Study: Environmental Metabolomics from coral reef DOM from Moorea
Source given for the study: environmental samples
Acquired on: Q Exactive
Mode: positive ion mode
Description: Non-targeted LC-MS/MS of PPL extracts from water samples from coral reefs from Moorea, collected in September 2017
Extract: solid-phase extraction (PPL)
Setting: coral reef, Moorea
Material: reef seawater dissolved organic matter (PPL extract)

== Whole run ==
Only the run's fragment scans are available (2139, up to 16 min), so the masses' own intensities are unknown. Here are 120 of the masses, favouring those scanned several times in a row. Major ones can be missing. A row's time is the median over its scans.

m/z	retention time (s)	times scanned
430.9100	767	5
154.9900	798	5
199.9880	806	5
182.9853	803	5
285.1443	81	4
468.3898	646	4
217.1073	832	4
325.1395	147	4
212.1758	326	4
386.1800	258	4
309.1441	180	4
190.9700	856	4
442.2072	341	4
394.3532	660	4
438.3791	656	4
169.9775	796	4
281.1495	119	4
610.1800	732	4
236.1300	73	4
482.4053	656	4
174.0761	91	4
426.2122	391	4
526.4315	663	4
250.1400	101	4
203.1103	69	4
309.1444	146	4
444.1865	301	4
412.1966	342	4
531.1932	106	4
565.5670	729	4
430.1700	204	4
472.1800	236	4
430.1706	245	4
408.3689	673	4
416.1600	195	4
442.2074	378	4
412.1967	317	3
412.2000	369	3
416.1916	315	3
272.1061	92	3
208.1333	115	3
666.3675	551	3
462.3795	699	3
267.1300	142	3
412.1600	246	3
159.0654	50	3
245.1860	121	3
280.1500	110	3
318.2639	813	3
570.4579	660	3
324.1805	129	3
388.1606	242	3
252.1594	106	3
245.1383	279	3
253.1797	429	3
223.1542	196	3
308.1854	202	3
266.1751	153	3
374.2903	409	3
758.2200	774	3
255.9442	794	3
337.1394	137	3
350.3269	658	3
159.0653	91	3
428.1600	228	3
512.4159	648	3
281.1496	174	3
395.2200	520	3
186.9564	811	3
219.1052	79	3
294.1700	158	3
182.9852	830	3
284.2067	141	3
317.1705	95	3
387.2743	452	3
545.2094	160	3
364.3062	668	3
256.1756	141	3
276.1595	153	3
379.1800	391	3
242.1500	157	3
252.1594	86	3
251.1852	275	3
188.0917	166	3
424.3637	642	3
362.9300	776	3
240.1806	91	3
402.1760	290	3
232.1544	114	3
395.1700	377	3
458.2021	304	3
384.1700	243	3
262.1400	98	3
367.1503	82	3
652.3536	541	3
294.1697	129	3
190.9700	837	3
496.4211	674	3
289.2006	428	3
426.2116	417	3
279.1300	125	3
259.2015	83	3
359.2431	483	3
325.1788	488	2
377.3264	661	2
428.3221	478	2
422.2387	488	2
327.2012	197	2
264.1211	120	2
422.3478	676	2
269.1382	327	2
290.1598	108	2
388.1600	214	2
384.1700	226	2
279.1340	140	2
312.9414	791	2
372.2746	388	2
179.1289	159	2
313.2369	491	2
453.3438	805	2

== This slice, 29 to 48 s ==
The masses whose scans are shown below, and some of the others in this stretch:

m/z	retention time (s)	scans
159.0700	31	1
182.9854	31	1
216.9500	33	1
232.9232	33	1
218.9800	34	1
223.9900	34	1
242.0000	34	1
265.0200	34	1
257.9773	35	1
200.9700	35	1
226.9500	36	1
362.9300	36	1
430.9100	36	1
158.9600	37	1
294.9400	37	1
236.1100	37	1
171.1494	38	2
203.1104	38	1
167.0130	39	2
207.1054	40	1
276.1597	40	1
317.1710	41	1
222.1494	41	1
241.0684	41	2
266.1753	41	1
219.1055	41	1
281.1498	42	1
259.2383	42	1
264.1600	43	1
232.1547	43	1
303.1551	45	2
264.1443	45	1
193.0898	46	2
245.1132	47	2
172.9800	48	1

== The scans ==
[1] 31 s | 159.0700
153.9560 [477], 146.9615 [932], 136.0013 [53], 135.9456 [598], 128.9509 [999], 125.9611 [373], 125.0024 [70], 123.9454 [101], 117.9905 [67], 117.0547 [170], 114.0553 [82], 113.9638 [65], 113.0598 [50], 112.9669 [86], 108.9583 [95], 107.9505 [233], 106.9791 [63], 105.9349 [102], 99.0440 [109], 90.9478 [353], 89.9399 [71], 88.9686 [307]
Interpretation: Reads as inorganic or metal-containing ion. Estimated probability 0.80.

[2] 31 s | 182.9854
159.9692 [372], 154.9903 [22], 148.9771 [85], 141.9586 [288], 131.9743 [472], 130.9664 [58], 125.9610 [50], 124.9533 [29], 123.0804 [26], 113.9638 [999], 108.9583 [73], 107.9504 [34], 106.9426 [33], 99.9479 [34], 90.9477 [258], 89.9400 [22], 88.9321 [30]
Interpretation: Reads as inorganic or metal-containing ion. Estimated probability 0.80.

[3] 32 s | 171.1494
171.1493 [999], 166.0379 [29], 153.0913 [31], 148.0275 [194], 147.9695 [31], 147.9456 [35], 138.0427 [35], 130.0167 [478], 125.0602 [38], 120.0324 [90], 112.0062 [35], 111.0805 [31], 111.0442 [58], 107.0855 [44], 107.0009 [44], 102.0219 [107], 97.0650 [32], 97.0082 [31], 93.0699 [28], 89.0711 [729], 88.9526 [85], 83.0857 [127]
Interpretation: Ion C9H19N2O+, likely [M+H]+ of C9H18N2O; structure open.

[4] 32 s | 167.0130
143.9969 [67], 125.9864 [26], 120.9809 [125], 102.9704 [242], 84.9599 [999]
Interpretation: Reads as inorganic or metal-containing ion. Estimated probability 0.80.

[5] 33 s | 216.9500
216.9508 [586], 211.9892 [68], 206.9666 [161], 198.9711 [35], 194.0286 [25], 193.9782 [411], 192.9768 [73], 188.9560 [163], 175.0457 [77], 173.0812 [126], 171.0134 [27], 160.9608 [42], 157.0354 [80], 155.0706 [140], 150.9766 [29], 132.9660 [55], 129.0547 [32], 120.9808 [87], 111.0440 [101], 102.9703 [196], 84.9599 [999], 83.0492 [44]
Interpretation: Reads as inorganic or metal-containing ion. Estimated probability 0.80.

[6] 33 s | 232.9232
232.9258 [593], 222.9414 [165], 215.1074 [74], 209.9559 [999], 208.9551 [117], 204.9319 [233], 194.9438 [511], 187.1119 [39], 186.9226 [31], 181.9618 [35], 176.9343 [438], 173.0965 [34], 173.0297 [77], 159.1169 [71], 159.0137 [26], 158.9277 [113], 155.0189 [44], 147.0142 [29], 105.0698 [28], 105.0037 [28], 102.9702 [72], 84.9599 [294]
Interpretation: Reads as inorganic or metal-containing ion. Estimated probability 0.80.

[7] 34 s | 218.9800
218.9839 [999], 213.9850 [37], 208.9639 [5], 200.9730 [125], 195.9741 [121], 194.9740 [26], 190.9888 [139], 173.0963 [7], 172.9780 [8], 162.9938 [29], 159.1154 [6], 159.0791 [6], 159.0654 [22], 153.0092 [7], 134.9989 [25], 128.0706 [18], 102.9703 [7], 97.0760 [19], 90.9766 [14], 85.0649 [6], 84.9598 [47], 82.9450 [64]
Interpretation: Reads as inorganic or metal-containing ion. Estimated probability 0.80.

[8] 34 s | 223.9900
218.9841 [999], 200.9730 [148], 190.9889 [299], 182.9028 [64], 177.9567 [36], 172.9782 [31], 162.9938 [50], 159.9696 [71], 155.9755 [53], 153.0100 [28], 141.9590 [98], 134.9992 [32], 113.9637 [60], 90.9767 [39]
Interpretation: Reads as inorganic or metal-containing ion. Estimated probability 0.80.

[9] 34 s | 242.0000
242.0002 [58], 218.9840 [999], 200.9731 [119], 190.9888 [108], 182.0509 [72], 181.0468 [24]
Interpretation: Reads as inorganic or metal-containing ion. Estimated probability 0.80.

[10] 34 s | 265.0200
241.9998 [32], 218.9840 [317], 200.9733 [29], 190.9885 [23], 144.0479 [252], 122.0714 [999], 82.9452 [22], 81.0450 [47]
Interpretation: Reads as inorganic or metal-containing ion. A better scan would help confirm this. Estimated probability 0.78.

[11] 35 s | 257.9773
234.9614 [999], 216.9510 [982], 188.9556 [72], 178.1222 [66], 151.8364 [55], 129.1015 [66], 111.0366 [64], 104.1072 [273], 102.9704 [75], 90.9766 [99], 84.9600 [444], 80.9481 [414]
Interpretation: Reads as inorganic or metal-containing ion. Estimated probability 0.80.

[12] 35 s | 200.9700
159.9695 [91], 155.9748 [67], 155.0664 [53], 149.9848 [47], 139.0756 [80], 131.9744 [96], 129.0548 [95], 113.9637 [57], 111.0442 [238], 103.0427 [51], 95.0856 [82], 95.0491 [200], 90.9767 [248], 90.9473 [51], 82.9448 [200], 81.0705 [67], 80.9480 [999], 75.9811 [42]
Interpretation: Reads as inorganic or metal-containing ion. Estimated probability 0.80.

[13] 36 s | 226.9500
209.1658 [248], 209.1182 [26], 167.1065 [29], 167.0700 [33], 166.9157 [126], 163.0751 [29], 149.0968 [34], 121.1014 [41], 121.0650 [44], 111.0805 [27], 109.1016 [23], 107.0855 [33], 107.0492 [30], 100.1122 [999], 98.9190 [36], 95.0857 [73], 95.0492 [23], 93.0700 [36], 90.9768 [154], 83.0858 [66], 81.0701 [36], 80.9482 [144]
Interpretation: Reads as salt cluster ion. A better scan would help confirm this. Estimated probability 0.78.

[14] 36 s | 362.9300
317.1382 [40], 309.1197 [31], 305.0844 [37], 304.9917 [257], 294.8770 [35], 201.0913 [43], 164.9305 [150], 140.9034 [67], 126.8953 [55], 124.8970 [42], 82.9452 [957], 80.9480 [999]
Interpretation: Reads as salt cluster ion. Estimated probability 0.80.

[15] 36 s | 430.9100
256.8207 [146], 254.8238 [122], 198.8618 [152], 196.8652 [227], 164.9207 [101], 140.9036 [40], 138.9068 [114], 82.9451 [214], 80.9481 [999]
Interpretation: Reads as salt cluster ion. Estimated probability 0.80.

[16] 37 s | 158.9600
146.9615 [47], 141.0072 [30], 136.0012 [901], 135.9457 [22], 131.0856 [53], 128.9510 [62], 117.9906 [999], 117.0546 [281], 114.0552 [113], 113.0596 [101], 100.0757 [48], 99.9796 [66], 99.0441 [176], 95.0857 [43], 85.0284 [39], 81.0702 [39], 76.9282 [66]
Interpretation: Reads as inorganic or metal-containing ion. A better scan would help confirm this. Estimated probability 0.78.

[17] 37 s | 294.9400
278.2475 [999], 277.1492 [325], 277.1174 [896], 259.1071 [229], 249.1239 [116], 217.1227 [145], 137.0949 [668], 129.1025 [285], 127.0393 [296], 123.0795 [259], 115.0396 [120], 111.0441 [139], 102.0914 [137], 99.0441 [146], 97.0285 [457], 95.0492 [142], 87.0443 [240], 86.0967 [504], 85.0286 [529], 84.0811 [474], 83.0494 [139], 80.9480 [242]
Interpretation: Reads as salt cluster ion. A better scan would help confirm this. Estimated probability 0.73.

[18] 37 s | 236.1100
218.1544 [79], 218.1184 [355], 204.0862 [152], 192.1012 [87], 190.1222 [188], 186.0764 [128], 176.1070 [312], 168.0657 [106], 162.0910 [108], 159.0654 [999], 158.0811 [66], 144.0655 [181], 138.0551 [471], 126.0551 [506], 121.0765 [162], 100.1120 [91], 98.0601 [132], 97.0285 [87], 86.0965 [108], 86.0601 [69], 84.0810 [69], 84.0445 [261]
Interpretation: Fragments with one fitting formula: 98.0601 C5H8NO+, 86.0965 C5H12N+, 86.0601 C4H8NO+, 84.0810 C5H10N+, 84.0445 C4H6NO+. Commonly read as 84.0445 (glutamate or glutamine fragment), though other structures fit.

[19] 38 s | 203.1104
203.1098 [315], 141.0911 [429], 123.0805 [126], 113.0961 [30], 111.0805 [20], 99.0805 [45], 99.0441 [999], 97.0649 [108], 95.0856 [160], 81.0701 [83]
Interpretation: Tentative composition C10H19O2S+. Estimated probability 0.82.
Peaks:
  203.1098 C10H19O2S+ (precursor)
  141.0911 C8H13O2+ loss of C2H6S
  123.0805 C8H11O+
  99.0805 C6H11O+
  99.0441 C5H7O2+
  97.0649 C6H9O+
  95.0856 C7H11+
  81.0701 C6H9+

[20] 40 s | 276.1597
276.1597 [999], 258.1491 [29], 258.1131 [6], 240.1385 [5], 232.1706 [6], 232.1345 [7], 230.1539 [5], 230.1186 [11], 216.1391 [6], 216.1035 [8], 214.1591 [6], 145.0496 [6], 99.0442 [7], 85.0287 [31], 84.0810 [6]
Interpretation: Composition C16H22NO3+; not identified further. Estimated probability 1.00.
Chance of each structure for C16H21NO3 [M+H]+:
  O=C1CC2=C(CCCN3CCC4=CCC(O)CC423)CO1: 18%
  Annotine, CC12CC34C5CCCN3CC=CC4(O)C1CC5OC2=O: 15%
  Annotinine, CC1CC23C4CCCN2CC2OC2C13C1CC4OC1=O: 8%
  other: 59%
Peaks:
  276.1597 C16H22NO3+ (precursor)
  258.1491 C16H20NO2+ loss of H2O
  240.1385 C16H18NO+ loss of 2 H2O
  232.1706 C15H22NO+ loss of CO2
  230.1539 C15H20NO+ loss of CH2O2
  216.1391 C14H18NO+ loss of C2H4O2
  214.1591 C15H20N+ loss of CH2O3
  99.0442 C5H7O2+
  85.0287 C4H5O2+
  84.0810 C5H10N+

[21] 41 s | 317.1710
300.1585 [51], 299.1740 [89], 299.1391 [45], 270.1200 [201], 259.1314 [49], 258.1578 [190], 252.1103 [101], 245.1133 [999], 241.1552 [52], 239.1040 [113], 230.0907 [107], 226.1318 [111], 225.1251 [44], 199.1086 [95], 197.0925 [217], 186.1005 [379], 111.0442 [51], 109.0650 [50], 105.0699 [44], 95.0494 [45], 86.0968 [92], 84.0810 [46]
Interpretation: Ion C14H25N2O6+, likely [M+H]+ of C14H24N2O6; structure open. Estimated probability 0.92. Likely class: Carboxylic acids and derivatives.
Peaks:
  270.1200 C12H18N2O5+•
  252.1103 C12H16N2O4+•
  245.1133 C10H17N2O5+ loss of C4H8O
  241.1552 C12H21N2O3+ loss of C2H4O3
  230.0907 C9H14N2O5+•
  226.1318 C11H18N2O3+•
  199.1086 C9H15N2O3+
  197.0925 C9H13N2O3+
  111.0442 C6H7O2+
  109.0650 C7H9O+
  105.0699 C8H9+
  95.0494 C6H7O+
  86.0968 C5H12N+
  84.0810 C5H10N+

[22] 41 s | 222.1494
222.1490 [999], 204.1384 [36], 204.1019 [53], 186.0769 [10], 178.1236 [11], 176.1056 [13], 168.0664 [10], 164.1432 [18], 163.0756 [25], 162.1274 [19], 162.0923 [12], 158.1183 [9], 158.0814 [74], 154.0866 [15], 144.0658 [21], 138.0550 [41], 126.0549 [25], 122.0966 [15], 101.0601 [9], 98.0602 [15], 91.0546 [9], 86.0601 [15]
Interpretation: Tentative composition C13H20NO2+. A better scan would help confirm this. Estimated probability 0.85.
Peaks:
  222.1490 C13H20NO2+ (precursor)
  204.1384 C13H18NO+ loss of H2O
  178.1236 C11H16NO+ loss of C2H4O
  164.1432 C11H18N+ loss of C2H2O2
  163.0756 C10H11O2+ loss of C3H9N
  162.1274 C11H16N+ loss of C2H4O2
  162.0923 C10H12NO+ loss of C3H8O
  158.1183 C8H16NO2+ loss of C5H4
  154.0866 C8H12NO2+ loss of C5H8
  138.0550 C7H8NO2+ loss of C6H12
  126.0549 C6H8NO2+ loss of C7H12
  122.0966 C8H12N+
  101.0601 C5H9O2+
  98.0602 C5H8NO+
  91.0546 C7H7+
  86.0601 C4H8NO+

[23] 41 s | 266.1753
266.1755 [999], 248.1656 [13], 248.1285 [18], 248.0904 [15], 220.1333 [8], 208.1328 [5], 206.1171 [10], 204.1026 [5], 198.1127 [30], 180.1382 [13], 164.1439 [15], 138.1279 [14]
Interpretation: Composition C15H24NO3+; not identified further. A better scan would help confirm this. Estimated probability 0.93.
Peaks:
  266.1755 C15H24NO3+ (precursor)
  220.1333 C13H18NO2+ loss of C2H6O
  208.1328 C12H18NO2+ loss of C3H6O
  206.1171 C12H16NO2+ loss of C3H8O
  204.1026 C12H14NO2+
  198.1127 C10H16NO3+ loss of C5H8
  180.1382 C11H18NO+ loss of C4H6O2
  164.1439 C11H18N+
  138.1279 C9H16N+

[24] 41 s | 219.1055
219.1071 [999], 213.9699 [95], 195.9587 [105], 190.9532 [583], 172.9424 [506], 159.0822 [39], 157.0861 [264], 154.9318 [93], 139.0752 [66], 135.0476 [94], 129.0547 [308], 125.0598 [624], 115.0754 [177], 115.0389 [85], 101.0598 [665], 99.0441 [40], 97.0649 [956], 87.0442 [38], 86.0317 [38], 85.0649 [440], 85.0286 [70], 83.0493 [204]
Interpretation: Fragments with one fitting formula: 157.0861 C8H13O3+, 129.0547 C6H9O3+, 115.0754 C6H11O2+, 115.0389 C5H7O3+, 101.0598 C5H9O2+, 97.0649 C6H9O+, 85.0649 C5H9O+, 85.0286 C4H5O2+, 83.0493 C5H7O+. Ranked ion formulas (unconfirmed): C10H19O3S+ 0.21.

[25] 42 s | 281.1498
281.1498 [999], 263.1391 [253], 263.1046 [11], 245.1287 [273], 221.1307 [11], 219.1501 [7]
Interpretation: Composition C14H21N2O4+; not identified further. Estimated probability 0.99.
Chance of each structure for C14H20N2O4 [M+H]+:
  NCCCC(NC(Cc1ccccc1)C(=O)O)C(=O)O: 16%
  2,5-bis(propylamino)terephthalic acid, CCCNc1cc(C(=O)O)c(NCCC)cc1C(=O)O: 9%
  other: 75%
Peaks:
  281.1498 C14H21N2O4+ (precursor)
  263.1391 C14H19N2O3+ loss of H2O
  245.1287 C14H17N2O2+ loss of 2 H2O

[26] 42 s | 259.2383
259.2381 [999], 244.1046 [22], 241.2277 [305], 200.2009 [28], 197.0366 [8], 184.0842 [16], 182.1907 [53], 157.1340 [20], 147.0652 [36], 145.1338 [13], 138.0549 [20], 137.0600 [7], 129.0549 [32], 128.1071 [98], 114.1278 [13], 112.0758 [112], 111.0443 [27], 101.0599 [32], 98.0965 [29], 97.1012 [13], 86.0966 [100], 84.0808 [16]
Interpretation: Ion C14H31N2O2+, likely [M+H]+ of C14H30N2O2; structure open. Estimated probability 0.97.
Peaks:
  259.2381 C14H31N2O2+ (precursor)
  241.2277 C14H29N2O+ loss of H2O
  200.2009 C12H26NO+ loss of C2H5NO
  182.1907 C12H24N+ loss of C2H7NO2
  157.1340 C8H17N2O+
  145.1338 C7H17N2O+
  128.1071 C7H14NO+
  114.1278 C7H16N+
  112.0758 C6H10NO+
  111.0443 C6H7O2+
  101.0599 C5H9O2+
  98.0965 C6H12N+
  97.1012 C7H13+
  86.0966 C5H12N+
  84.0808 C5H10N+

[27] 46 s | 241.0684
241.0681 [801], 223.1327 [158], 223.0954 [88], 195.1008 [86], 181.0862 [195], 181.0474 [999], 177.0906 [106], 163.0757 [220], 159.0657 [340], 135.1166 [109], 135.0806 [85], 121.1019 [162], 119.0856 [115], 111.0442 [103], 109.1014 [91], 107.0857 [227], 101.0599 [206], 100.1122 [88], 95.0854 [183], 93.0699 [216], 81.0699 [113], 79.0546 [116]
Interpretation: Tentative composition C9H14NaO6+. Estimated probability 0.89.
Chance of each structure for C9H14O6 [M+Na]+:
  triacetin, CC(=O)OCC(COC(C)=O)OC(C)=O: 24%
  dimethyl 3-acetyloxypentanedioate, COC(=O)CC(CC(=O)OC)OC(C)=O: 8%
  3-acetyloxy-2-(acetyloxymethyl)-2-methylpropanoic acid, CC(=O)OCC(C)(COC(C)=O)C(=O)O: 7%
  3,4-diacetyloxy-2-methylbutanoic acid, CC(=O)OCC(OC(C)=O)C(C)C(=O)O: 3%
  other: 58%
Peaks:
  241.0681 C9H14NaO6+ (precursor)
  181.0474 C7H10NaO4+ loss of C2H4O2
  159.0657 C7H11O4+ loss of C2H3NaO2
  111.0442 C6H7O2+
  101.0599 C5H9O2+
  95.0854 C7H11+
  93.0699 C7H9+
  81.0699 C6H9+
  79.0546 C6H7+

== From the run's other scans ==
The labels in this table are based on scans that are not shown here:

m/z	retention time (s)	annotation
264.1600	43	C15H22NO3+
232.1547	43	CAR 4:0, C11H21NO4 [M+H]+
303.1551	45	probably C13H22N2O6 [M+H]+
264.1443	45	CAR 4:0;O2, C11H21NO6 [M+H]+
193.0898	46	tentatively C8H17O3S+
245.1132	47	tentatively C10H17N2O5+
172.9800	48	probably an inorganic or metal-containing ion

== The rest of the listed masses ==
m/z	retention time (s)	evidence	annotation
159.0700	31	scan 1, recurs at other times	probably an inorganic or metal-containing ion (perhaps background, or a peak's tail)
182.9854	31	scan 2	probably an inorganic or metal-containing ion
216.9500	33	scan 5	probably an inorganic or metal-containing ion
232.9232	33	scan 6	probably an inorganic or metal-containing ion
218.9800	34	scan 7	probably an inorganic or metal-containing ion
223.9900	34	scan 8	probably an inorganic or metal-containing ion
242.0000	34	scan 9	probably an inorganic or metal-containing ion
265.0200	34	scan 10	probably an inorganic or metal-containing ion
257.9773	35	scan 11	probably an inorganic or metal-containing ion
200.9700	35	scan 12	probably an inorganic or metal-containing ion
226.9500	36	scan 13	probably a salt cluster ion
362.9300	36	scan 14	probably a salt cluster ion
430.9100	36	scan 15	probably a salt cluster ion
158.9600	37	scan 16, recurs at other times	probably an inorganic or metal-containing ion (perhaps background, or a peak's tail)
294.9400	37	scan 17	probably a salt cluster ion
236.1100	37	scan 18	unlabelled
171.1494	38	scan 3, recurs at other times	probably C9H18N2O [M+H]+ (perhaps background, or a peak's tail)
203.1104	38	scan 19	tentatively C10H19O2S+
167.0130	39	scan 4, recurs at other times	probably an inorganic or metal-containing ion (perhaps background, or a peak's tail)
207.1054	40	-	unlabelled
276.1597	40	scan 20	C16H22NO3+
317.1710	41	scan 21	probably C14H24N2O6 [M+H]+
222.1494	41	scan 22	tentatively C13H20NO2+
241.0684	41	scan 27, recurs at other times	tentatively C9H14NaO6+ (perhaps background, or a peak's tail)
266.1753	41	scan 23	probably C15H24NO3+
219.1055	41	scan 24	unlabelled
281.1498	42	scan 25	C14H21N2O4+
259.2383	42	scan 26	probably C14H30N2O2 [M+H]+